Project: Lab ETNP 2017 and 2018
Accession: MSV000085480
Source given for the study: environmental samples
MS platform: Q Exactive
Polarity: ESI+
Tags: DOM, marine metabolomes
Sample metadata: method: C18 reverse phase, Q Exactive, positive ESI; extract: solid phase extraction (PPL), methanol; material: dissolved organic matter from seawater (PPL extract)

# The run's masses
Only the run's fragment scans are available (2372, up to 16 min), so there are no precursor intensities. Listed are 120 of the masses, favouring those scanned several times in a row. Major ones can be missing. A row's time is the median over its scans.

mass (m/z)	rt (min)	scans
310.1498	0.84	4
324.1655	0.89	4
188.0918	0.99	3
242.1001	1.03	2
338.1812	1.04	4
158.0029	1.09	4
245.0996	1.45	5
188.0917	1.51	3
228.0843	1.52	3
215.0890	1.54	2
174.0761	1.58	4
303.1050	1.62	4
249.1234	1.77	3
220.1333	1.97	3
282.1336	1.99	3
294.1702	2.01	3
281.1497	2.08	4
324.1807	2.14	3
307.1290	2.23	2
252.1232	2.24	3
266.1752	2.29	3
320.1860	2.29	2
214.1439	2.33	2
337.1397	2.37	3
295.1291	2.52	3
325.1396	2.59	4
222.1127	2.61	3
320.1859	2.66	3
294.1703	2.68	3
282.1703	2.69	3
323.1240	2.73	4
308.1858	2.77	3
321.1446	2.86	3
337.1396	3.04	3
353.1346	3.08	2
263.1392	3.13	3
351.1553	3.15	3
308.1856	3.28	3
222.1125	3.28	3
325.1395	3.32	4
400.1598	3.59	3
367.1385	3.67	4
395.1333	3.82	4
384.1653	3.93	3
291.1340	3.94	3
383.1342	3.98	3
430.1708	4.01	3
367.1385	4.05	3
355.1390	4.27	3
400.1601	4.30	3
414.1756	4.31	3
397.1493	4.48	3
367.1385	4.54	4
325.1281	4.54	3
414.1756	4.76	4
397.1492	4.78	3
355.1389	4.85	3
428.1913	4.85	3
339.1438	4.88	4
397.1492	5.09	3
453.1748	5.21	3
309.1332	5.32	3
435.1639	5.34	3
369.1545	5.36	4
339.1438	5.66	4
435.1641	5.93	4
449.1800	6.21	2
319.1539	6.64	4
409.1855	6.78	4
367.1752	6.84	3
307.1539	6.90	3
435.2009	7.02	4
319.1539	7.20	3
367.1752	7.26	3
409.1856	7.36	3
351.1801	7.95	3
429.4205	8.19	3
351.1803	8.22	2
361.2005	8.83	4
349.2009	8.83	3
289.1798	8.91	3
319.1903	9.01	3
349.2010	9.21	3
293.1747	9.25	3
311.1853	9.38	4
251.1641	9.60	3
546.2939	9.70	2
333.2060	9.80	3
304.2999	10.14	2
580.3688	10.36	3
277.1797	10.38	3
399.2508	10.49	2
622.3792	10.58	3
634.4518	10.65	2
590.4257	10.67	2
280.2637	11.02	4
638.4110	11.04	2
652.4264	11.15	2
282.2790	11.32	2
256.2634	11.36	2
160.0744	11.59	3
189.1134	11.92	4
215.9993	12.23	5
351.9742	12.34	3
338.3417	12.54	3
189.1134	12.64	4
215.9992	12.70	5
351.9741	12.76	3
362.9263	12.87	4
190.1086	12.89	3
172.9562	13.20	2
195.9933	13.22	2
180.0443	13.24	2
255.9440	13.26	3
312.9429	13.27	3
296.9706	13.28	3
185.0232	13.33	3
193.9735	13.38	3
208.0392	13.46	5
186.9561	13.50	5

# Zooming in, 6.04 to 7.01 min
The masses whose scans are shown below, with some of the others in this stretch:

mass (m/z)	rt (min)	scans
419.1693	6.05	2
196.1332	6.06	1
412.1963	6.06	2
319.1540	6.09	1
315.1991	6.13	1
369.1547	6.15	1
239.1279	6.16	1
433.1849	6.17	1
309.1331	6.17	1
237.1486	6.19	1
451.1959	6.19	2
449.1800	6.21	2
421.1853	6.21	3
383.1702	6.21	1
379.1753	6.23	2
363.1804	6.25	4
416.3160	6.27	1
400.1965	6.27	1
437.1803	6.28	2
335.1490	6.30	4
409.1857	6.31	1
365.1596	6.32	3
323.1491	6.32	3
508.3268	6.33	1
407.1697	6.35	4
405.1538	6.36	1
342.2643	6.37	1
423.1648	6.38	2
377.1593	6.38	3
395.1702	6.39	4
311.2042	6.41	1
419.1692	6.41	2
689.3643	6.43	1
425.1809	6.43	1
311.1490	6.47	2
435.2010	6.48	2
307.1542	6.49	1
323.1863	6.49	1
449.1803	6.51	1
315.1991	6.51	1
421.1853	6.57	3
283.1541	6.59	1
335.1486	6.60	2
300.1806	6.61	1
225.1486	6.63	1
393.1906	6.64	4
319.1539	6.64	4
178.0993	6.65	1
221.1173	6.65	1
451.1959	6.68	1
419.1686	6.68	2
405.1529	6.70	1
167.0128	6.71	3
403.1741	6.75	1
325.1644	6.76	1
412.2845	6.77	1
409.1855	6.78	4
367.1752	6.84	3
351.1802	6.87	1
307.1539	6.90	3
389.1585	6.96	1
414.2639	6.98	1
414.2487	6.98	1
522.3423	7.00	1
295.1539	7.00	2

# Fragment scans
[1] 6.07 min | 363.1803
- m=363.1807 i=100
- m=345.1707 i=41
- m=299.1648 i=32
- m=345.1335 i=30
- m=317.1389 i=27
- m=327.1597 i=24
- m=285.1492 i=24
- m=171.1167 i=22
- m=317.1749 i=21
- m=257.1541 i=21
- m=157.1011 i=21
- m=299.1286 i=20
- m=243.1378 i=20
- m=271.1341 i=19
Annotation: Likely formula C20H26O6 ([M+H]+, ion C20H27O6+).
Peak assignments:
363.1807 C20H27O6+ (precursor)
345.1707 C20H25O5+ (H2O lost)
327.1597 C20H23O4+ (2 H2O lost)
317.1749 C19H25O4+ (CH2O2 lost)
317.1389 C18H21O5+ (C2H6O lost)
299.1648 C19H23O3+ (CH2O2 + H2O lost)
299.1286 C18H19O4+
285.1492 C18H21O3+ (C2H6O3 lost)
257.1541 C17H21O2+ (C3H6O4 lost)
243.1378 C16H19O2+ (C4H8O4 lost)
171.1167 C13H15+ (C7H12O6 lost)
157.1011 C12H13+

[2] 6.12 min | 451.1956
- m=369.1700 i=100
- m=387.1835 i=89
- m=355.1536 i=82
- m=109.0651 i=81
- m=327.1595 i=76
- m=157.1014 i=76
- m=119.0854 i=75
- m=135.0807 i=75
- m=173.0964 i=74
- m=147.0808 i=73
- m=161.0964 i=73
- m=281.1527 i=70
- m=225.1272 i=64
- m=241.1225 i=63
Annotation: Likely formula C23H30O9 ([M+H]+, ion C23H31O9+). A better scan would help confirm this.
Peak assignments:
369.1700 C22H25O5+
355.1536 C21H23O5+
327.1595 C20H23O4+ (C3H8O5 lost)
241.1225 C16H17O2+
225.1272 C16H17O+
173.0964 C12H13O+
161.0964 C11H13O+
157.1014 C12H13+
147.0808 C10H11O+
135.0807 C9H11O+
119.0854 C9H11+
109.0651 C7H9O+

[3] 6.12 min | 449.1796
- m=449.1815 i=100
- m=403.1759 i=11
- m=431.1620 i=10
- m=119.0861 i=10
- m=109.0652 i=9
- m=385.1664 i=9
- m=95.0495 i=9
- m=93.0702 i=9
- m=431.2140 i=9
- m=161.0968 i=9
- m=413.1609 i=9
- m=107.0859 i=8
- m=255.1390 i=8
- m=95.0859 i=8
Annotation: The ion is C23H29O9+. A better scan would help confirm this.
Peak assignments:
449.1815 C23H29O9+ (precursor)
413.1609 C23H25O7+ (2 H2O lost)
403.1759 C22H27O7+ (CH2O2 lost)
255.1390 C17H19O2+ (C6H10O7 lost)
161.0968 C11H13O+
119.0861 C9H11+
109.0652 C7H9O+
107.0859 C8H11+
95.0859 C7H11+
95.0495 C6H7O+
93.0702 C7H9+

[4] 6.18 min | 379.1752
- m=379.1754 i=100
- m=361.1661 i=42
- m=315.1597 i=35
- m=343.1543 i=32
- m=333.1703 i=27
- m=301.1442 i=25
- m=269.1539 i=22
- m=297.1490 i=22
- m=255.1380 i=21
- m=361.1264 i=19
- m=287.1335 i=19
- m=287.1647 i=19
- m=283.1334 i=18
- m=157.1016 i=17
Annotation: Likely formula C20H26O7 ([M+H]+, ion C20H27O7+).
Peak assignments:
379.1754 C20H27O7+ (precursor)
343.1543 C20H23O5+ (2 H2O lost)
333.1703 C19H25O5+ (CH2O2 lost)
315.1597 C19H23O4+ (CH2O2 + H2O lost)
301.1442 C18H21O4+ (C2H6O3 lost)
297.1490 C19H21O3+
287.1647 C18H23O3+ (C2H4O4 lost)
283.1334 C18H19O3+
269.1539 C18H21O2+ (C2H6O5 lost)
255.1380 C17H19O2+ (C3H8O5 lost)
157.1016 C12H13+

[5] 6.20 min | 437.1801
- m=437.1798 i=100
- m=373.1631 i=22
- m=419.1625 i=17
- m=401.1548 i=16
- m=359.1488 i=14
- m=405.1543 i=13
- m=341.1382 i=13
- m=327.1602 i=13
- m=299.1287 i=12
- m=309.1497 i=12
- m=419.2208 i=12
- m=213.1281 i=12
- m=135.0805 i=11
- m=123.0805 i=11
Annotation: Best ion formula, uncertain: C22H29O9+.
Candidates for C22H28O9 [M+H]+, with the chance of each:
holocanthone, CC(=O)OC1C(=O)OC2CC3C(C)=CC(=O)C(O)C3(C)C3C4(O)OCC23C1C(C)C4O 0.18
something else 0.82
Peak assignments:
437.1798 C22H29O9+ (precursor)
405.1543 C21H25O8+ (CH4O lost)
359.1488 C20H23O6+ (C2H6O3 lost)
341.1382 C20H21O5+
327.1602 C20H23O4+ (C2H6O5 lost)
309.1497 C20H21O3+
299.1287 C18H19O4+ (C4H10O5 lost)
213.1281 C15H17O+
135.0805 C9H11O+
123.0805 C8H11O+

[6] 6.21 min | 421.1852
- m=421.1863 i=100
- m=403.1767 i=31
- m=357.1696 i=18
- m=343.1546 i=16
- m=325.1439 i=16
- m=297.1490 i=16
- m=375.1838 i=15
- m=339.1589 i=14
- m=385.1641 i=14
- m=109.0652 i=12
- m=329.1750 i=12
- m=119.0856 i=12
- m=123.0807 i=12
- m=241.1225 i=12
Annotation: Likely formula C22H28O8 ([M+H]+, ion C22H29O8+). A better scan would help confirm this.
Peak assignments:
421.1863 C22H29O8+ (precursor)
385.1641 C22H25O6+ (2 H2O lost)
357.1696 C21H25O5+ (CH2O2 + H2O lost)
343.1546 C20H23O5+ (C2H6O3 lost)
339.1589 C21H23O4+
329.1750 C20H25O4+ (C2H4O4 lost)
325.1439 C20H21O4+
297.1490 C19H21O3+ (C3H8O5 lost)
241.1225 C16H17O2+ (C6H12O6 lost)
123.0807 C8H11O+
119.0856 C9H11+
109.0652 C7H9O+

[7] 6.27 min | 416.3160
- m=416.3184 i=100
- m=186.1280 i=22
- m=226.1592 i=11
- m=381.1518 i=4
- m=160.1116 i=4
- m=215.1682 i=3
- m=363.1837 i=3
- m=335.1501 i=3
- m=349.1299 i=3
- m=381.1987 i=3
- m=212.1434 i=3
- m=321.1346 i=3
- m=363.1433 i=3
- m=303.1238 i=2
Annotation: Best ion formula, uncertain: C26H42NO3+. A better scan would help confirm this.
Peak assignments:
416.3184 C26H42NO3+ (precursor)
226.1592 C16H20N+ (C10H22O3 lost)
212.1434 C15H18N+
186.1280 C13H16N+
160.1116 C11H14N+

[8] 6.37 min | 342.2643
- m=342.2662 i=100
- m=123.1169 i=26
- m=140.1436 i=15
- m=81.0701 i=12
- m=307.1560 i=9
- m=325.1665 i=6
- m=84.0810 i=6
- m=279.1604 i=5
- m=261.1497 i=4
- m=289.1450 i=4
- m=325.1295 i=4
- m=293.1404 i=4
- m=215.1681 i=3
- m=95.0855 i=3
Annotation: Small ions: 140.1436 C9H18N+, 123.1169 C9H15+, 95.0855 C7H11+, 84.0810 C5H10N+, 81.0701 C6H9+. Candidate ion formulas, none certain: C19H36NO4+ 0.29. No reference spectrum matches.

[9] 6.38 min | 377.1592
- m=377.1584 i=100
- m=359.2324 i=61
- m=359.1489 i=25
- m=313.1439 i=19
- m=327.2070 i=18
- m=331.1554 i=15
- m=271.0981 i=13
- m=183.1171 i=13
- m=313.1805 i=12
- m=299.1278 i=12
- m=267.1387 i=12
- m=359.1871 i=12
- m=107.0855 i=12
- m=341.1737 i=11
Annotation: The ion is C20H25O7+.
Peak assignments:
377.1584 C20H25O7+ (precursor)
359.1489 C20H23O6+ (H2O lost)
313.1439 C19H21O4+ (CH2O2 + H2O lost)
299.1278 C18H19O4+ (C2H6O3 lost)
267.1387 C18H19O2+ (C2H6O5 lost)
183.1171 C14H15+ (C6H10O7 lost)
107.0855 C8H11+

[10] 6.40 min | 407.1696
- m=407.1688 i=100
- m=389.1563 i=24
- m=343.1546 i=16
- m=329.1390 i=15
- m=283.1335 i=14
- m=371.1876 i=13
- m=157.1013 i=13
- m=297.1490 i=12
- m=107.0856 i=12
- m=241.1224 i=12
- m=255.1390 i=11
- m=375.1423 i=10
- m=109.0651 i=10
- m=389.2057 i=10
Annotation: Likely formula C21H26O8 ([M+H]+, ion C21H27O8+).
Peak assignments:
407.1688 C21H27O8+ (precursor)
343.1546 C20H23O5+ (CH2O2 + H2O lost)
329.1390 C19H21O5+ (C2H6O3 lost)
297.1490 C19H21O3+ (C2H6O5 lost)
283.1335 C18H19O3+ (C3H8O5 lost)
255.1390 C17H19O2+ (C4H8O6 lost)
241.1224 C16H17O2+ (C5H10O6 lost)
157.1013 C12H13+
109.0651 C7H9O+
107.0856 C8H11+

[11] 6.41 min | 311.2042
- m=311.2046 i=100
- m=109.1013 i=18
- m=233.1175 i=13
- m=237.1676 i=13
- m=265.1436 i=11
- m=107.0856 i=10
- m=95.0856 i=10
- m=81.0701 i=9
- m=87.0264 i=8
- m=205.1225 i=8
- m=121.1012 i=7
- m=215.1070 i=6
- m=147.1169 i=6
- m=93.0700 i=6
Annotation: Small ions: 147.1169 C11H15+, 121.1012 C9H13+, 109.1013 C8H13+, 107.0856 C8H11+, 95.0856 C7H11+, 93.0700 C7H9+, 81.0701 C6H9+. No formula scored well. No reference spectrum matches.

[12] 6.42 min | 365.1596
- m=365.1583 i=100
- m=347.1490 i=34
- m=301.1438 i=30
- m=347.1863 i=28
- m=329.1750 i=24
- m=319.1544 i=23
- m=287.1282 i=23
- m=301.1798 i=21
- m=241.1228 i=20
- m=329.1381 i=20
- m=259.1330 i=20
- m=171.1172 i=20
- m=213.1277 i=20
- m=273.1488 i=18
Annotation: Likely formula C19H24O7 ([M+H]+, ion C19H25O7+).
Peak assignments:
365.1583 C19H25O7+ (precursor)
347.1490 C19H23O6+ (H2O lost)
329.1381 C19H21O5+ (2 H2O lost)
319.1544 C18H23O5+ (CH2O2 lost)
301.1438 C18H21O4+ (CH2O2 + H2O lost)
287.1282 C17H19O4+ (C2H6O3 lost)
273.1488 C17H21O3+ (C2H4O4 lost)
259.1330 C16H19O3+ (C3H6O4 lost)
241.1228 C16H17O2+ (C3H8O5 lost)
213.1277 C15H17O+ (C4H8O6 lost)
171.1172 C13H15+ (C6H10O7 lost)

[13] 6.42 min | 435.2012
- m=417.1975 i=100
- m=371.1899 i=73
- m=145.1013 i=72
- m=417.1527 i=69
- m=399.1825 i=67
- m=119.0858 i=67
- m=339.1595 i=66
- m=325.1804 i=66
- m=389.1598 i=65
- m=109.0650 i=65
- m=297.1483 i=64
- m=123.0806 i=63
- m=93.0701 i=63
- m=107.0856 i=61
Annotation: Best ion formula, uncertain: C23H31O8+.
Peak assignments:
389.1598 C21H25O7+ (C2H6O lost)
339.1595 C21H23O4+
325.1804 C21H25O3+ (C2H6O5 lost)
297.1483 C19H21O3+ (C4H10O5 lost)
123.0806 C8H11O+
119.0858 C9H11+
109.0650 C7H9O+
107.0856 C8H11+
93.0701 C7H9+

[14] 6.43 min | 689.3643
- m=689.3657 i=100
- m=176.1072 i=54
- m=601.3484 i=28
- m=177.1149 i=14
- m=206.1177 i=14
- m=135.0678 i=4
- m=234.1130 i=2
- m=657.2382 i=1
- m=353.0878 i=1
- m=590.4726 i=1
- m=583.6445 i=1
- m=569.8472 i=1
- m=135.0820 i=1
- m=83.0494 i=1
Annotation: Candidate ion formulas, none certain: C36H53N2O11+ 0.26. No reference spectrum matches.

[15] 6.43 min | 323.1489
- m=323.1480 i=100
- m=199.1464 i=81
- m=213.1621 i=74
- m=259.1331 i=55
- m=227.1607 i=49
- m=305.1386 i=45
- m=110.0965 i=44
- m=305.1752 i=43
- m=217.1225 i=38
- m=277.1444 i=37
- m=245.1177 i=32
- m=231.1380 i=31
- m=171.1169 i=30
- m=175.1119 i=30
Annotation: Likely formula C17H22O6 ([M+H]+, ion C17H23O6+).
Peak assignments:
323.1480 C17H23O6+ (precursor)
305.1386 C17H21O5+ (H2O lost)
277.1444 C16H21O4+ (CH2O2 lost)
259.1331 C16H19O3+ (CH2O2 + H2O lost)
245.1177 C15H17O3+ (C2H6O3 lost)
231.1380 C15H19O2+ (C2H4O4 lost)
217.1225 C14H17O2+ (C3H6O4 lost)
175.1119 C12H15O+ (C5H8O5 lost)
171.1169 C13H15+ (C4H8O6 lost)

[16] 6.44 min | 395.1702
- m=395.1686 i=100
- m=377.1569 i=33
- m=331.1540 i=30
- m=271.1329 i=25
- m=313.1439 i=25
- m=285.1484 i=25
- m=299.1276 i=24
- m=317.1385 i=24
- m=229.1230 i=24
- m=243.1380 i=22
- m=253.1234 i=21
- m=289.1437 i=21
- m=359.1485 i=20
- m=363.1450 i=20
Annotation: Likely formula C20H26O8 ([M+H]+, ion C20H27O8+).
Peak assignments:
395.1686 C20H27O8+ (precursor)
363.1450 C19H23O7+ (CH4O lost)
359.1485 C20H23O6+ (2 H2O lost)
331.1540 C19H23O5+ (CH2O2 + H2O lost)
317.1385 C18H21O5+ (C2H6O3 lost)
313.1439 C19H21O4+
299.1276 C18H19O4+
289.1437 C17H21O4+ (C3H6O4 lost)
285.1484 C18H21O3+ (C2H6O5 lost)
271.1329 C17H19O3+ (C3H8O5 lost)
253.1234 C17H17O2+
243.1380 C16H19O2+ (C4H8O6 lost)
229.1230 C15H17O2+ (C5H10O6 lost)

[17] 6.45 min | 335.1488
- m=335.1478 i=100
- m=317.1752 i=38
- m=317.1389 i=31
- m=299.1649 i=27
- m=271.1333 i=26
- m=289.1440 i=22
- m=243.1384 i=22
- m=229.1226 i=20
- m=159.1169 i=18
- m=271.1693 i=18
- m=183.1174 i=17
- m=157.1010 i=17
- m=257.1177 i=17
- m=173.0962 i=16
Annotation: Likely formula C18H22O6 ([M+H]+, ion C18H23O6+).
Peak assignments:
335.1478 C18H23O6+ (precursor)
317.1389 C18H21O5+ (H2O lost)
289.1440 C17H21O4+ (CH2O2 lost)
271.1333 C17H19O3+ (CH2O2 + H2O lost)
257.1177 C16H17O3+ (C2H6O3 lost)
243.1384 C16H19O2+ (C2H4O4 lost)
229.1226 C15H17O2+ (C3H6O4 lost)
183.1174 C14H15+ (C4H8O6 lost)
173.0962 C12H13O+ (C6H10O5 lost)
159.1169 C12H15+ (C6H8O6 lost)
157.1010 C12H13+ (C6H10O6 lost)

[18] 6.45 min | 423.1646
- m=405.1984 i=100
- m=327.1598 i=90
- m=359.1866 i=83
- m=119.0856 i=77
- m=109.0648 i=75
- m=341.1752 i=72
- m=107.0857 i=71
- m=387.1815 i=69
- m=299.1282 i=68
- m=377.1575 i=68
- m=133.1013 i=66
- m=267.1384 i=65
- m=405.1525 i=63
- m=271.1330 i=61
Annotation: Best ion formula, uncertain: C21H27O9+.
Peak assignments:
327.1598 C20H23O4+ (CH4O5 lost)
299.1282 C18H19O4+ (C3H8O5 lost)
271.1330 C17H19O3+ (C4H8O6 lost)
267.1384 C18H19O2+ (C3H8O7 lost)
133.1013 C10H13+
119.0856 C9H11+
109.0648 C7H9O+
107.0857 C8H11+

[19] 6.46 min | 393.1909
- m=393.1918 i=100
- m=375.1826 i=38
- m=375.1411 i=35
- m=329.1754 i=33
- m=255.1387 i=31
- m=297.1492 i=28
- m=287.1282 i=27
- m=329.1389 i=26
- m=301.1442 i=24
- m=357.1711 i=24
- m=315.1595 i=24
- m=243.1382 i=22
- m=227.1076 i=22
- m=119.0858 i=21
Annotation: Likely formula C21H28O7 ([M+H]+, ion C21H29O7+).
Peak assignments:
393.1918 C21H29O7+ (precursor)
329.1754 C20H25O4+ (CH2O2 + H2O lost)
329.1389 C19H21O5+
315.1595 C19H23O4+ (C2H6O3 lost)
301.1442 C18H21O4+ (C3H8O3 lost)
297.1492 C19H21O3+
287.1282 C17H19O4+ (C4H10O3 lost)
255.1387 C17H19O2+ (C4H10O5 lost)
243.1382 C16H19O2+ (C5H10O5 lost)
227.1076 C15H15O2+ (C6H14O5 lost)
119.0858 C9H11+

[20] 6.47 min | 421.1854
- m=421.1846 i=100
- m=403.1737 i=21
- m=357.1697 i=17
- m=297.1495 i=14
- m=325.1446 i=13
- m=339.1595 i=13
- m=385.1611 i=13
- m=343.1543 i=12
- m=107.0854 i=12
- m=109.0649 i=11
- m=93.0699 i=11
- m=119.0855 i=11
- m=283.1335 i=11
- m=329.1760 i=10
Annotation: Likely formula C22H28O8 ([M+H]+, ion C22H29O8+).
Peak assignments:
421.1846 C22H29O8+ (precursor)
357.1697 C21H25O5+ (CH2O2 + H2O lost)
343.1543 C20H23O5+ (C2H6O3 lost)
339.1595 C21H23O4+
325.1446 C20H21O4+
297.1495 C19H21O3+ (C3H8O5 lost)
283.1335 C18H19O3+ (C4H10O5 lost)
119.0855 C9H11+
109.0649 C7H9O+
107.0854 C8H11+
93.0699 C7H9+

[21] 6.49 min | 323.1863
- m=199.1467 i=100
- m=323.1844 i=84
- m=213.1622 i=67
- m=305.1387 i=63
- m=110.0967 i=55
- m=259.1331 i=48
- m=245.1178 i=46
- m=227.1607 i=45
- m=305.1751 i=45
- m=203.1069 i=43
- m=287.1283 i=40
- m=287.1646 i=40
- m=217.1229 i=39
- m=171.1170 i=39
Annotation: Likely formula C18H26O5 ([M+H]+, ion C18H27O5+).
Peak assignments:
323.1844 C18H27O5+ (precursor)
305.1751 C18H25O4+ (H2O lost)
287.1646 C18H23O3+ (2 H2O lost)
259.1331 C16H19O3+
245.1178 C15H17O3+
217.1229 C14H17O2+ (C4H10O3 lost)
203.1069 C13H15O2+ (C5H12O3 lost)
171.1170 C13H15+ (C5H12O5 lost)

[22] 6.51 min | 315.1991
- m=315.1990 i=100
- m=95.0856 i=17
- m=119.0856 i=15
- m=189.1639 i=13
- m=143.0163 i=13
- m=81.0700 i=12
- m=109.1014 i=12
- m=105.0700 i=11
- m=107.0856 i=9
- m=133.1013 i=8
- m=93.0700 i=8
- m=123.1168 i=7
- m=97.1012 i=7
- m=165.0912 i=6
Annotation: Small ions: 123.1168 C9H15+, 109.1014 C8H13+, 107.0856 C8H11+, 105.0700 C8H9+, 97.1012 C7H13+, 95.0856 C7H11+, 93.0700 C7H9+, 81.0700 C6H9+. Candidate ion formulas, none certain: C17H31O3S+ 0.47. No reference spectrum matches.

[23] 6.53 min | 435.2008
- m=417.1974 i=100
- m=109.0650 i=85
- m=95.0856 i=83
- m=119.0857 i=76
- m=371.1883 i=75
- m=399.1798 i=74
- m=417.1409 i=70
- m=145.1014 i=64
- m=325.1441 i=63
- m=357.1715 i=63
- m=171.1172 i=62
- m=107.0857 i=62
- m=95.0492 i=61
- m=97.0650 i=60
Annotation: Best ion formula, uncertain: C23H31O8+.
Peak assignments:
399.1798 C23H27O6+ (2 H2O lost)
325.1441 C20H21O4+
171.1172 C13H15+
119.0857 C9H11+
109.0650 C7H9O+
107.0857 C8H11+
97.0650 C6H9O+
95.0856 C7H11+
95.0492 C6H7O+

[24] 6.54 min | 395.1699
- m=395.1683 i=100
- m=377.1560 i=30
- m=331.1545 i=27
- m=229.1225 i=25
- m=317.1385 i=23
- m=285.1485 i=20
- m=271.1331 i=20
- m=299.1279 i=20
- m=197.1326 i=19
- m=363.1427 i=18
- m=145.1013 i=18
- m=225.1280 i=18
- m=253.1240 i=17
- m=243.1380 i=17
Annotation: Likely formula C20H26O8 ([M+H]+, ion C20H27O8+).
Peak assignments:
395.1683 C20H27O8+ (precursor)
331.1545 C19H23O5+ (CH2O2 + H2O lost)
317.1385 C18H21O5+ (C2H6O3 lost)
299.1279 C18H19O4+
285.1485 C18H21O3+ (C2H6O5 lost)
271.1331 C17H19O3+ (C3H8O5 lost)
243.1380 C16H19O2+ (C4H8O6 lost)
229.1225 C15H17O2+ (C5H10O6 lost)
225.1280 C16H17O+ (C4H10O7 lost)
197.1326 C15H17+ (C5H10O8 lost)

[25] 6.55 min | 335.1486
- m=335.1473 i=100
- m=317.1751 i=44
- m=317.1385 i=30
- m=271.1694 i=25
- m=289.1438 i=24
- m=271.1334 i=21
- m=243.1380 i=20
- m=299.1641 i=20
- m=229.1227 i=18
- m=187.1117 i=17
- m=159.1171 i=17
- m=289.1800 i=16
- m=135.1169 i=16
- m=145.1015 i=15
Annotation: The ion is C18H23O6+.
Peak assignments:
335.1473 C18H23O6+ (precursor)
317.1385 C18H21O5+ (H2O lost)
289.1438 C17H21O4+ (CH2O2 lost)
271.1334 C17H19O3+ (CH2O2 + H2O lost)
243.1380 C16H19O2+ (C2H4O4 lost)
229.1227 C15H17O2+ (C3H6O4 lost)
187.1117 C13H15O+ (C5H8O5 lost)
159.1171 C12H15+ (C6H8O6 lost)
135.1169 C10H15+

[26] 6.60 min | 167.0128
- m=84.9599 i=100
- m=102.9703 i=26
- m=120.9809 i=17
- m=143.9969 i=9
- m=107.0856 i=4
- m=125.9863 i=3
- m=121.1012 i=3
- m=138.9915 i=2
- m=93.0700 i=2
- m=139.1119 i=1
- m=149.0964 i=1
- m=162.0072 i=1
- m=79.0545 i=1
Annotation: Reads as inorganic or metal-containing ion.

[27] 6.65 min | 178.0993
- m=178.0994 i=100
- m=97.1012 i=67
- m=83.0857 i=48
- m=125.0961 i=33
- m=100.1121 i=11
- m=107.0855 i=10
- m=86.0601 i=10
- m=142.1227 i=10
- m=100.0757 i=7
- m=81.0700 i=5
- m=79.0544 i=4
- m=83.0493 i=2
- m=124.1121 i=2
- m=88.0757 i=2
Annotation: [M+H]+ of C8H16ClNO; best candidate, uncertain: 8-chlorooctanamide, NC(=O)CCCCCCCCl. Likely class: Fatty Acyls.
Candidates for C8H16ClNO [M+H]+, with the chance of each:
8-chlorooctanamide, NC(=O)CCCCCCCCl 0.64
something else 0.36
Peak assignments:
178.0994 C8H17ClNO+ (precursor)
142.1227 C8H16NO+ (HCl lost)
100.1121 C6H14N+ (C2H3ClO lost)
100.0757 C5H10NO+ (C3H7Cl lost)
97.1012 C7H13+ (CH4ClNO lost)
86.0601 C4H8NO+ (C4H9Cl lost)
83.0857 C6H11+ (C2H6ClNO lost)
81.0700 C6H9+
79.0544 C6H7+

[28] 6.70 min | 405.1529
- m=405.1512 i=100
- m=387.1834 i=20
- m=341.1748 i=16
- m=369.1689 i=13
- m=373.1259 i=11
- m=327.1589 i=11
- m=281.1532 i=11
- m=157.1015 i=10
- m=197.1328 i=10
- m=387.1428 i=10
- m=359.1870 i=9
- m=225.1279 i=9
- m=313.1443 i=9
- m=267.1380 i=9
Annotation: Likely formula C19H26O8 ([M+Na]+, ion C19H26NaO8+). This ion alone may not settle the call.
Peak assignments:
405.1512 C19H26NaO8+ (precursor)
387.1428 C19H24NaO7+ (H2O lost)
373.1259 C18H22NaO7+ (CH4O lost)
313.1443 C19H21O4+
267.1380 C18H19O2+
225.1279 C16H17O+
197.1328 C15H17+
157.1015 C12H13+

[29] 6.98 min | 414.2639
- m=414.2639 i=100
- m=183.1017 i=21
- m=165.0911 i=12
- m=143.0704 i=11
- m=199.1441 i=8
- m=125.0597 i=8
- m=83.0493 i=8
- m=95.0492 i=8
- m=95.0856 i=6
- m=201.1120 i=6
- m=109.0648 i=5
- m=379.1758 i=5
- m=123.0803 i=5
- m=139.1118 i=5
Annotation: Candidate ion formulas, none certain: C25H36NO4+ 0.87. Under C25H36NO4+: fragment formulas: 201.1120 C10H17O4+, 183.1017 C10H15O3+, 165.0911 C10H13O2+, 143.0704 C7H11O3+, 139.1118 C9H15O+, 125.0597 C7H9O2+, 123.0803 C8H11O+, 109.0648 C7H9O+, 95.0856 C7H11+, 95.0492 C6H7O+, 83.0493 C5H7O+. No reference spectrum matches.

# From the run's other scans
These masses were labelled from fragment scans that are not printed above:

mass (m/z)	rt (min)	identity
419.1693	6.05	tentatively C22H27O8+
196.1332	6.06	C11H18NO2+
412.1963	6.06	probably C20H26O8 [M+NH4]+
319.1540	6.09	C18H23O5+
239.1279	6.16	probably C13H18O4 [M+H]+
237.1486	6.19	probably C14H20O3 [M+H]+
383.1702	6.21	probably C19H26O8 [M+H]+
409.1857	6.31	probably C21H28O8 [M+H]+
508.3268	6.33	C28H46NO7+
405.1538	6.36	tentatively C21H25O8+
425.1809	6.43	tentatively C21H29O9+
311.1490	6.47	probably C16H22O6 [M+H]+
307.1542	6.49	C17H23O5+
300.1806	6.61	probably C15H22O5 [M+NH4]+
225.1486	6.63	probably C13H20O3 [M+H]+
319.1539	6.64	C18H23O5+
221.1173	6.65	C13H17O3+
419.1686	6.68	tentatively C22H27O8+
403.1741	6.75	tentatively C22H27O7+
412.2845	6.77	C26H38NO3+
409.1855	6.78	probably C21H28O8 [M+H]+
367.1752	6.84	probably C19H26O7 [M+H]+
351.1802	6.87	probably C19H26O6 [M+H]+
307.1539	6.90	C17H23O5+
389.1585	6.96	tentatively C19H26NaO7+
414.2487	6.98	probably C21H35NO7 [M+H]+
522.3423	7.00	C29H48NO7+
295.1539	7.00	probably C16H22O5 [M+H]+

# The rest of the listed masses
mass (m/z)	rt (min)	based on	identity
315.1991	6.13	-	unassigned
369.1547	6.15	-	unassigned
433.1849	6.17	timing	probably [M+H-H2O]+ of the molecule that gives 451.1959 (C23H30O9)
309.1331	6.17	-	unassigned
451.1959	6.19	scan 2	probably C23H30O9 [M+H]+
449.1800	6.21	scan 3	probably C23H29O9+
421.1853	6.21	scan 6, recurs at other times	probably C22H28O8 [M+H]+ (perhaps background, or a peak's tail)
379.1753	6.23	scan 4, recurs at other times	probably C20H26O7 [M+H]+ (perhaps background, or a peak's tail)
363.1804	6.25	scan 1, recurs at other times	probably C20H26O6 [M+H]+ (perhaps background, or a peak's tail)
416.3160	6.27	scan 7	tentatively C26H42NO3+
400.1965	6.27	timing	probably [M+NH4]+ of the molecule that gives 383.1702 (C19H26O8)
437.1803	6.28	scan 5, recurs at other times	tentatively C22H29O9+ (perhaps background, or a peak's tail)
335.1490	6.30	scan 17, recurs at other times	probably C18H22O6 [M+H]+ (perhaps background, or a peak's tail)
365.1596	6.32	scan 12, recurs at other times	probably C19H24O7 [M+H]+ (perhaps background, or a peak's tail)
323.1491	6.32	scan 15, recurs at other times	probably C17H22O6 [M+H]+ (perhaps background, or a peak's tail)
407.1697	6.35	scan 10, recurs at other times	probably C21H26O8 [M+H]+ (perhaps background, or a peak's tail)
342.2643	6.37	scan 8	unassigned
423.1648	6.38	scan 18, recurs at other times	tentatively C21H27O9+ (perhaps background, or a peak's tail)
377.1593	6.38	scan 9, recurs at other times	C20H25O7+ (perhaps background, or a peak's tail)
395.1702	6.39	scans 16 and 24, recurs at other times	probably C20H26O8 [M+H]+ (perhaps background, or a peak's tail)
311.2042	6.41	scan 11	unassigned
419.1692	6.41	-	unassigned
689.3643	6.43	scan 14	unassigned
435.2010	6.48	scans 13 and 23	tentatively C23H31O8+
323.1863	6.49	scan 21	probably C18H26O5 [M+H]+
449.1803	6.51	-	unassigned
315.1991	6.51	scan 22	unassigned
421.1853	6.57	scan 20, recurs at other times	probably C22H28O8 [M+H]+ (perhaps background, or a peak's tail)
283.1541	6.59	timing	probably [M+H]+ of the molecule that gives 300.1806 (C15H22O5)
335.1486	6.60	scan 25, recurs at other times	C18H23O6+ (perhaps background, or a peak's tail)
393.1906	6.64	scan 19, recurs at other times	probably C21H28O7 [M+H]+ (perhaps background, or a peak's tail)
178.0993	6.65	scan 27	tentatively 8-chlorooctanamide, C8H16ClNO [M+H]+
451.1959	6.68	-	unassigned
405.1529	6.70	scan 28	probably C19H26O8 [M+Na]+
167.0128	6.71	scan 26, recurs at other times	probably an inorganic or metal-containing ion (perhaps background, or a peak's tail)
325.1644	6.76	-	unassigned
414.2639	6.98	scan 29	unassigned

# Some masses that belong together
- At 6.19 min, 2 masses probably come from one molecule, C23H30O9: 451.1959 [M+H]+ and 433.1849 [M+H-H2O]+.
- At 6.21 min, 2 masses probably come from one molecule, C19H26O8: 383.1702 [M+H]+ and 400.1965 [M+NH4]+.
- At 6.61 min, 2 masses probably come from one molecule, C15H22O5: 300.1806 [M+NH4]+ and 283.1541 [M+H]+.